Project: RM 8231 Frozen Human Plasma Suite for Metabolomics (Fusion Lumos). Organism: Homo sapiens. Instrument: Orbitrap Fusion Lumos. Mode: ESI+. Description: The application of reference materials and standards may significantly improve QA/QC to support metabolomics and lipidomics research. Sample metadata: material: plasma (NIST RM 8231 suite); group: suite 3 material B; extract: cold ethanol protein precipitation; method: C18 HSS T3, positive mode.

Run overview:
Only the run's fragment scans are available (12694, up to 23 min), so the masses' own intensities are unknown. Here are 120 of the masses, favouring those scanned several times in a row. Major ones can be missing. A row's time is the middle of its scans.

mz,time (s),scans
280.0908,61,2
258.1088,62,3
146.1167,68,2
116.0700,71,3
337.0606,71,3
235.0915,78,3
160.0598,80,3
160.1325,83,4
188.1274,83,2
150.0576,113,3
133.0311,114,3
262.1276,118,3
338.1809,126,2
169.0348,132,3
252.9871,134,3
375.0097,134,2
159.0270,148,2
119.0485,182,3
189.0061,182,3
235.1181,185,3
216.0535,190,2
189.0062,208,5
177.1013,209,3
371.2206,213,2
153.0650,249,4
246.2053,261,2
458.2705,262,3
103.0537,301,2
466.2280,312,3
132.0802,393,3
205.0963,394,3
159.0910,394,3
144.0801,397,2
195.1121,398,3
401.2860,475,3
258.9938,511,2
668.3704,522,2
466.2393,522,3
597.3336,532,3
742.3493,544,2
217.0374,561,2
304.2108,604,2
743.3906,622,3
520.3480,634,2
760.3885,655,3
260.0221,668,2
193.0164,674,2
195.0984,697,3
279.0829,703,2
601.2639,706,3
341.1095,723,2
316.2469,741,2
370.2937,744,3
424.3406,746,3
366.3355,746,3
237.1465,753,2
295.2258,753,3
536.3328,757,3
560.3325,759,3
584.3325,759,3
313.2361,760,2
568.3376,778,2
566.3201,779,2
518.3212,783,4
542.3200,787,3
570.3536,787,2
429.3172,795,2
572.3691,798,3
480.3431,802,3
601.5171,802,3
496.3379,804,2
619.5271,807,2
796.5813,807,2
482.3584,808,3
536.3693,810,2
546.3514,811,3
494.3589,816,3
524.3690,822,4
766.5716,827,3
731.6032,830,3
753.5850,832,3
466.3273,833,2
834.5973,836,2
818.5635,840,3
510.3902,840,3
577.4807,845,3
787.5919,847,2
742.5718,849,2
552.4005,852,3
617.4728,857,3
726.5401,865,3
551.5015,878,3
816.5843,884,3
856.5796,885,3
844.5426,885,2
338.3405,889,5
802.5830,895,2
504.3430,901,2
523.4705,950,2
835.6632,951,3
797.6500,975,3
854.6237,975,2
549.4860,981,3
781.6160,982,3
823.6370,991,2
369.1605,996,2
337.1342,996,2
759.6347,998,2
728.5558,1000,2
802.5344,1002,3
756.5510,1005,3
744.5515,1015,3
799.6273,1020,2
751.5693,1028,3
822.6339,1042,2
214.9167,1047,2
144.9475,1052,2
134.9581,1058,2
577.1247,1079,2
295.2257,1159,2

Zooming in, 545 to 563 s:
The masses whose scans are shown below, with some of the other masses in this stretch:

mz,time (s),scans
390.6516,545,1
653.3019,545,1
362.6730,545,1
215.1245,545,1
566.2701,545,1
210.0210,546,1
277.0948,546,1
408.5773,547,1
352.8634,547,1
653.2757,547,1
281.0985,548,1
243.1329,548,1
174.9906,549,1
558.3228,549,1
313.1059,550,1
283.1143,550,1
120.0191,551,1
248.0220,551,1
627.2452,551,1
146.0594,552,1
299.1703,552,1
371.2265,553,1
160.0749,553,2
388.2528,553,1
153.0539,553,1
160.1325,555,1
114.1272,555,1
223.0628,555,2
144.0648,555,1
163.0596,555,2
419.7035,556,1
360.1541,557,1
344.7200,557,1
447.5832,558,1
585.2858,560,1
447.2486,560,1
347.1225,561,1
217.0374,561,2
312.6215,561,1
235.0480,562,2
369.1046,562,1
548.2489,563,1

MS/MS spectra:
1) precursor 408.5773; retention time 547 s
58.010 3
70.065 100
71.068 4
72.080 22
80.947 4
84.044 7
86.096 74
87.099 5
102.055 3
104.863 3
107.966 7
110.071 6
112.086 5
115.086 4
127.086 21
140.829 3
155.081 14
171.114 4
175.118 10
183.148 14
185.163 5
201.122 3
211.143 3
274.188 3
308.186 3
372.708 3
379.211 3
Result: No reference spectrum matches. No confident formula. Fragments with one fitting formula: 155.081 C7H11N2O2+, 127.086 C6H11N2O+, 110.071 C5H8N3+, 86.096 C5H12N+, 84.044 C4H6NO+, 72.080 C4H10N+, 70.065 C4H8N+.

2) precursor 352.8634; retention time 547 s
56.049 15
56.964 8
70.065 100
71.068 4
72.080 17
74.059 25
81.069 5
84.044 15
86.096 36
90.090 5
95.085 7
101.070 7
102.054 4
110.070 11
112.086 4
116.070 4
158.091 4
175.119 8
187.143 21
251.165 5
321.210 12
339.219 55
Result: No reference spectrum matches. No confident formula. Fragments with one fitting formula: 110.070 C5H8N3+, 101.070 C4H9N2O+, 95.085 C7H11+, 86.096 C5H12N+, 84.044 C4H6NO+, 81.069 C6H9+, 74.059 C3H8NO+, 72.080 C4H10N+, 70.065 C4H8N+, 56.049 C3H6N+.

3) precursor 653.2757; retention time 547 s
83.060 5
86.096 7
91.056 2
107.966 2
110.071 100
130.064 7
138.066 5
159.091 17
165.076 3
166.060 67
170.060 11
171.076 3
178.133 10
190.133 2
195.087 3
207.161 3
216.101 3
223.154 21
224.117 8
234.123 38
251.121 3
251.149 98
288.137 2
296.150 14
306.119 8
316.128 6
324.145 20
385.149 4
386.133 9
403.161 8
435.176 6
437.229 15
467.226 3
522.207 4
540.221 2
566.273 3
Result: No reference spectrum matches. No confident formula. Fragments with one fitting formula: 159.091 C10H11N2+, 138.066 C6H8N3O+, 130.064 C9H8N+, 110.071 C5H8N3+, 86.096 C5H12N+, 83.060 C4H7N2+.

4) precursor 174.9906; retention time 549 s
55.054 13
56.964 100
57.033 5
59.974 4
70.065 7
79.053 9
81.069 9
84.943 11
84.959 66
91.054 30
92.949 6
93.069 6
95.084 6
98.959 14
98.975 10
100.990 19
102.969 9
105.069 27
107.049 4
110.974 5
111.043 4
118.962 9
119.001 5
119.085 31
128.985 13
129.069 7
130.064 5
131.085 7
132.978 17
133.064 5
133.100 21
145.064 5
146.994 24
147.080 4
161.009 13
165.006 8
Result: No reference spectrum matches. No confident formula. Losses from the precursor: CO to 146.994, CH2O2 to 128.985, C2H2O3 to 100.990.

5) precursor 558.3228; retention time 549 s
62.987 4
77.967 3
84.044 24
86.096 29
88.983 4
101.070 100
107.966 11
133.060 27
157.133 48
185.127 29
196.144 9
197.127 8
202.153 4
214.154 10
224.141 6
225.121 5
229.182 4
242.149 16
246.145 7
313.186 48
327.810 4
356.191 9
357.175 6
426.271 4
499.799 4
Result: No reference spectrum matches. No confident formula. Fragments with one fitting formula: 157.133 C8H17N2O+, 101.070 C4H9N2O+, 86.096 C5H12N+, 84.044 C4H6NO+.

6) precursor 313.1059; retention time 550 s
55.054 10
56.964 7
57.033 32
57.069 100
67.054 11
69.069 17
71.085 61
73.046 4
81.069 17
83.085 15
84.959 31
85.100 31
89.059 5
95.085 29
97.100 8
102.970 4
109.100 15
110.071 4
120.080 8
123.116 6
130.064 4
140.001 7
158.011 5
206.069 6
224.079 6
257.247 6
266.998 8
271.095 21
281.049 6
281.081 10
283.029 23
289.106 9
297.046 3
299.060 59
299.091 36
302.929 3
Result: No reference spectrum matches. No confident formula. Losses from the precursor: C2H2O to 271.095. Fragments with one fitting formula: 120.080 C8H10N+, 109.100 C8H13+, 97.100 C7H13+, 95.085 C7H11+, 85.100 C6H13+, 83.085 C6H11+, 81.069 C6H9+, 71.085 C5H11+, 69.069 C5H9+, 67.054 C5H7+, 57.069 C4H9+, 57.033 C3H5O+, 55.054 C4H7+.

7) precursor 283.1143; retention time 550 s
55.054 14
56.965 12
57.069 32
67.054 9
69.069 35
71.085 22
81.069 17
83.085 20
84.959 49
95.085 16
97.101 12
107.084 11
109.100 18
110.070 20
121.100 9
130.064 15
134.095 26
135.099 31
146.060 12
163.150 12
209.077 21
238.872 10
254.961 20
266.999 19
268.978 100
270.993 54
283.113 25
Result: Best ion formula, uncertain: C12H20NaO6+. This spectrum alone may not be enough to confirm it.

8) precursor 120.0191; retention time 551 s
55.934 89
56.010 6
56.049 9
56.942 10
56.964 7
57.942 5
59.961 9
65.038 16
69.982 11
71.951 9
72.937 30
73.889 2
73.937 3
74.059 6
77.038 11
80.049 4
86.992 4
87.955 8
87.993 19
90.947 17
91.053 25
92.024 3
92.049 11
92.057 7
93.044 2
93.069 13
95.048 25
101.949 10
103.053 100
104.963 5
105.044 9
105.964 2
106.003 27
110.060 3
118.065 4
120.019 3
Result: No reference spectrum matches. No confident formula. Losses from the precursor: CH4O to 87.993. Fragments with one fitting formula: 65.038 C5H5+, 56.049 C3H6N+.

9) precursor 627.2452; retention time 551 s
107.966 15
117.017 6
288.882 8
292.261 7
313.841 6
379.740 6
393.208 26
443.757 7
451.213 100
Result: Likely formula C24H44O17 ([M+Na]+, ion C24H44NaO17+). Likely class: Organooxygen compounds. Another ion of the same compound would help confirm this.
Peak formulas, by exact mass:
451.213 C18H36NaO11+
117.017 C4H5O4+

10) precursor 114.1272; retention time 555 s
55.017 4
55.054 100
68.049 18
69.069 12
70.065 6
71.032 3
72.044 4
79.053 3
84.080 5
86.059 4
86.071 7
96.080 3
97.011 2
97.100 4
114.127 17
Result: The ion is C7H16N+.
Peak formulas, by exact mass:
114.127 precursor
84.080 C5H10N+ loss of C2H6
70.065 C4H8N+ loss of C3H8
69.069 C5H9+ loss of C2H7N
55.054 C4H7+ loss of C3H9N

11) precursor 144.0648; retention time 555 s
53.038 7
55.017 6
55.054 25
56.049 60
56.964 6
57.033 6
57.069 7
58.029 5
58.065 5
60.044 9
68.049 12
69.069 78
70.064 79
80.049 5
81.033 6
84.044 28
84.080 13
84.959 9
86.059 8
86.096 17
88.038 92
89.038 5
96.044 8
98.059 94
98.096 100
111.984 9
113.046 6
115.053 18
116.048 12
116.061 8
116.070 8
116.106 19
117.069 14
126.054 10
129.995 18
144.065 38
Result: The ion is C6H10NO3+.
Peak formulas, by exact mass:
144.065 precursor
126.054 C6H8NO2+ loss of H2O
116.070 C5H10NO2+ loss of CO
98.059 C5H8NO+ loss of CH2O2
96.044 C5H6NO+ loss of CH4O2
88.038 C3H6NO2+ loss of C3H4O
86.059 C4H8NO+ loss of C2H2O2
84.044 C4H6NO+ loss of C2H4O2
81.033 C5H5O+ loss of CH5NO2
80.049 C5H6N+ loss of CH2O2 + H2O
70.064 C4H8N+ loss of C2H2O3
69.069 C5H9+ loss of CHNO3
68.049 C4H6N+ loss of C2H4O3
60.044 C2H6NO+ loss of C4H4O2
58.065 C3H8N+ loss of C3H2O3
58.029 C2H4NO+ loss of C4H6O2
57.069 C4H9+ loss of C2HNO3
57.033 C3H5O+ loss of C3H5NO2
56.049 C3H6N+ loss of C3H4O3
55.054 C4H7+ loss of C2H3NO3
55.017 C3H3O+ loss of C3H7NO2
53.038 C4H5+ loss of C2H5NO3

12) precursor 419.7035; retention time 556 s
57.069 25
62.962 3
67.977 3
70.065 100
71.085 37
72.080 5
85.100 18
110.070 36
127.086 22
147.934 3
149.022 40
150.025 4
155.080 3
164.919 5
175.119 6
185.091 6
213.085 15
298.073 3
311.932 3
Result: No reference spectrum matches. No confident formula. Fragments with one fitting formula: 127.086 C6H11N2O+, 110.070 C5H8N3+, 85.100 C6H13+, 71.085 C5H11+, 70.065 C4H8N+, 57.069 C4H9+.

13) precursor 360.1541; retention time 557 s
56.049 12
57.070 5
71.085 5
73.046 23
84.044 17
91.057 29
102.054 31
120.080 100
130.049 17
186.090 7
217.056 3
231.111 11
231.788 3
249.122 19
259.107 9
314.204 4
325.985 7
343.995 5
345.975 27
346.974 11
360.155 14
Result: Best ion formula, uncertain: C18H22N3O5+.
Peak formulas, by exact mass:
360.155 precursor
249.122 C13H17N2O3+
231.111 C13H15N2O2+
186.090 C12H12NO+
130.049 C5H8NO3+
120.080 C8H10N+
102.054 C4H8NO2+
84.044 C4H6NO+
71.085 C5H11+
57.070 C4H9+
56.049 C3H6N+

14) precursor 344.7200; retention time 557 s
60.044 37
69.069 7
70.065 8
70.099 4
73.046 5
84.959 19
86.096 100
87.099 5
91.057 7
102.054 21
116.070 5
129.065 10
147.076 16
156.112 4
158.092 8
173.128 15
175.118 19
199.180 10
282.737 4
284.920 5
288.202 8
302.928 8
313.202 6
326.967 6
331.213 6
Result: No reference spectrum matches. No confident formula. Fragments with one fitting formula: 129.065 C5H9N2O2+, 116.070 C5H10NO2+, 102.054 C4H8NO2+, 86.096 C5H12N+, 70.065 C4H8N+, 69.069 C5H9+, 60.044 C2H6NO+.

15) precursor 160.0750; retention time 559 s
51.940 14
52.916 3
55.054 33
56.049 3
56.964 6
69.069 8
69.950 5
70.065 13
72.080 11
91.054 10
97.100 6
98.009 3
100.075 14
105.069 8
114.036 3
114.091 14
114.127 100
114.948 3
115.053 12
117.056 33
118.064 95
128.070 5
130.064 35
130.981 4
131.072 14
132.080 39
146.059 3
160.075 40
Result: The ion is C10H10NO+.
Peak formulas, by exact mass:
160.075 precursor
132.080 C9H10N+ loss of CO
131.072 C9H9N+•
130.064 C9H8N+ loss of CH2O
118.064 C8H8N+ loss of C2H2O
117.056 C8H7N+•
115.053 C9H7+ loss of CH3NO
105.069 C8H9+ loss of C2HNO
91.054 C7H7+ loss of C3H3NO
55.054 C4H7+

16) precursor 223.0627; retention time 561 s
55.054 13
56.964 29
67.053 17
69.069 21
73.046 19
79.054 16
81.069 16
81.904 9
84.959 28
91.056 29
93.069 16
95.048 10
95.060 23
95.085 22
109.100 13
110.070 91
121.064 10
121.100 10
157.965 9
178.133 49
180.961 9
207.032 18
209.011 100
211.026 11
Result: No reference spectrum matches. No confident formula. Fragments with one fitting formula: 121.064 C8H9O+, 110.070 C5H8N3+, 95.085 C7H11+, 95.060 C5H7N2+, 95.048 C6H7O+, 93.069 C7H9+, 81.069 C6H9+, 79.054 C6H7+, 69.069 C5H9+, 67.053 C5H7+, 55.054 C4H7+.

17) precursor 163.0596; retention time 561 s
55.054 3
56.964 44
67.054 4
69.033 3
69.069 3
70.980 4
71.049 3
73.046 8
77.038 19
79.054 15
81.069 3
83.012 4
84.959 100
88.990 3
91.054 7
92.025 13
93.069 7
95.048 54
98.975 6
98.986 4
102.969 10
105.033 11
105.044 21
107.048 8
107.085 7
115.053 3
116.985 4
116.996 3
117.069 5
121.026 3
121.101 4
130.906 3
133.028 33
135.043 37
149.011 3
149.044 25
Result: Best ion formula, uncertain: C6H11O5+. Much of the strong signal is not assigned to this ion.

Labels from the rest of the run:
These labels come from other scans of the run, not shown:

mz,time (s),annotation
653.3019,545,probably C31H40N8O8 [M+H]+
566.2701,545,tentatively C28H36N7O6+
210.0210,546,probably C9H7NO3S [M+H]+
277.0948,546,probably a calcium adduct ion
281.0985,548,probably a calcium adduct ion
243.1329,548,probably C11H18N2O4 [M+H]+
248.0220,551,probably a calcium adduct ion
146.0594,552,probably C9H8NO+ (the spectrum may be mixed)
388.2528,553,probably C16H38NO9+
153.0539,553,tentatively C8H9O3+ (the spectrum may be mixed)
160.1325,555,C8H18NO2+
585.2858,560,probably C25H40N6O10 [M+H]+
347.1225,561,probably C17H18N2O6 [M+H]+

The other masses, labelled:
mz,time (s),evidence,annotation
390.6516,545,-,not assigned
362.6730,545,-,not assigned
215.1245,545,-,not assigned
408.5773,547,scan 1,not assigned
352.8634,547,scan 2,not assigned
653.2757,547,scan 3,not assigned
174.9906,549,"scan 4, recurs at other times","not assigned (perhaps background, or a peak's tail)"
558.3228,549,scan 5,not assigned
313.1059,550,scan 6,not assigned
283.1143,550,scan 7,tentatively C12H20NaO6+
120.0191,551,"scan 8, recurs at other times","not assigned (perhaps background, or a peak's tail)"
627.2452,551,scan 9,probably C24H44O17 [M+Na]+
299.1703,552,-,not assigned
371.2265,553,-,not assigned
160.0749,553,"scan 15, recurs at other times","C10H10NO+ (perhaps background, or a peak's tail)"
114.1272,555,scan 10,C7H16N+
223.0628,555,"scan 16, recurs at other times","not assigned (perhaps background, or a peak's tail)"
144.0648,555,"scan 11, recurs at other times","C6H10NO3+ (perhaps background, or a peak's tail)"
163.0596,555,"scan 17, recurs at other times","tentatively C6H11O5+ (the spectrum may be mixed) (perhaps background, or a peak's tail)"
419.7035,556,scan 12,not assigned
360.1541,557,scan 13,tentatively C18H22N3O5+
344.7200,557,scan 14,not assigned
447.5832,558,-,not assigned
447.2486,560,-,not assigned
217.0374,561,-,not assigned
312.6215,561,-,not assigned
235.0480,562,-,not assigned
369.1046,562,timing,probably [M+Na]+ of the molecule that gives 347.1225 (C17H18N2O6)
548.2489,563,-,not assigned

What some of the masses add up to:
- At 561 s, 2 masses probably come from one molecule, C17H18N2O6: 347.1225 [M+H]+ and 369.1046 [M+Na]+.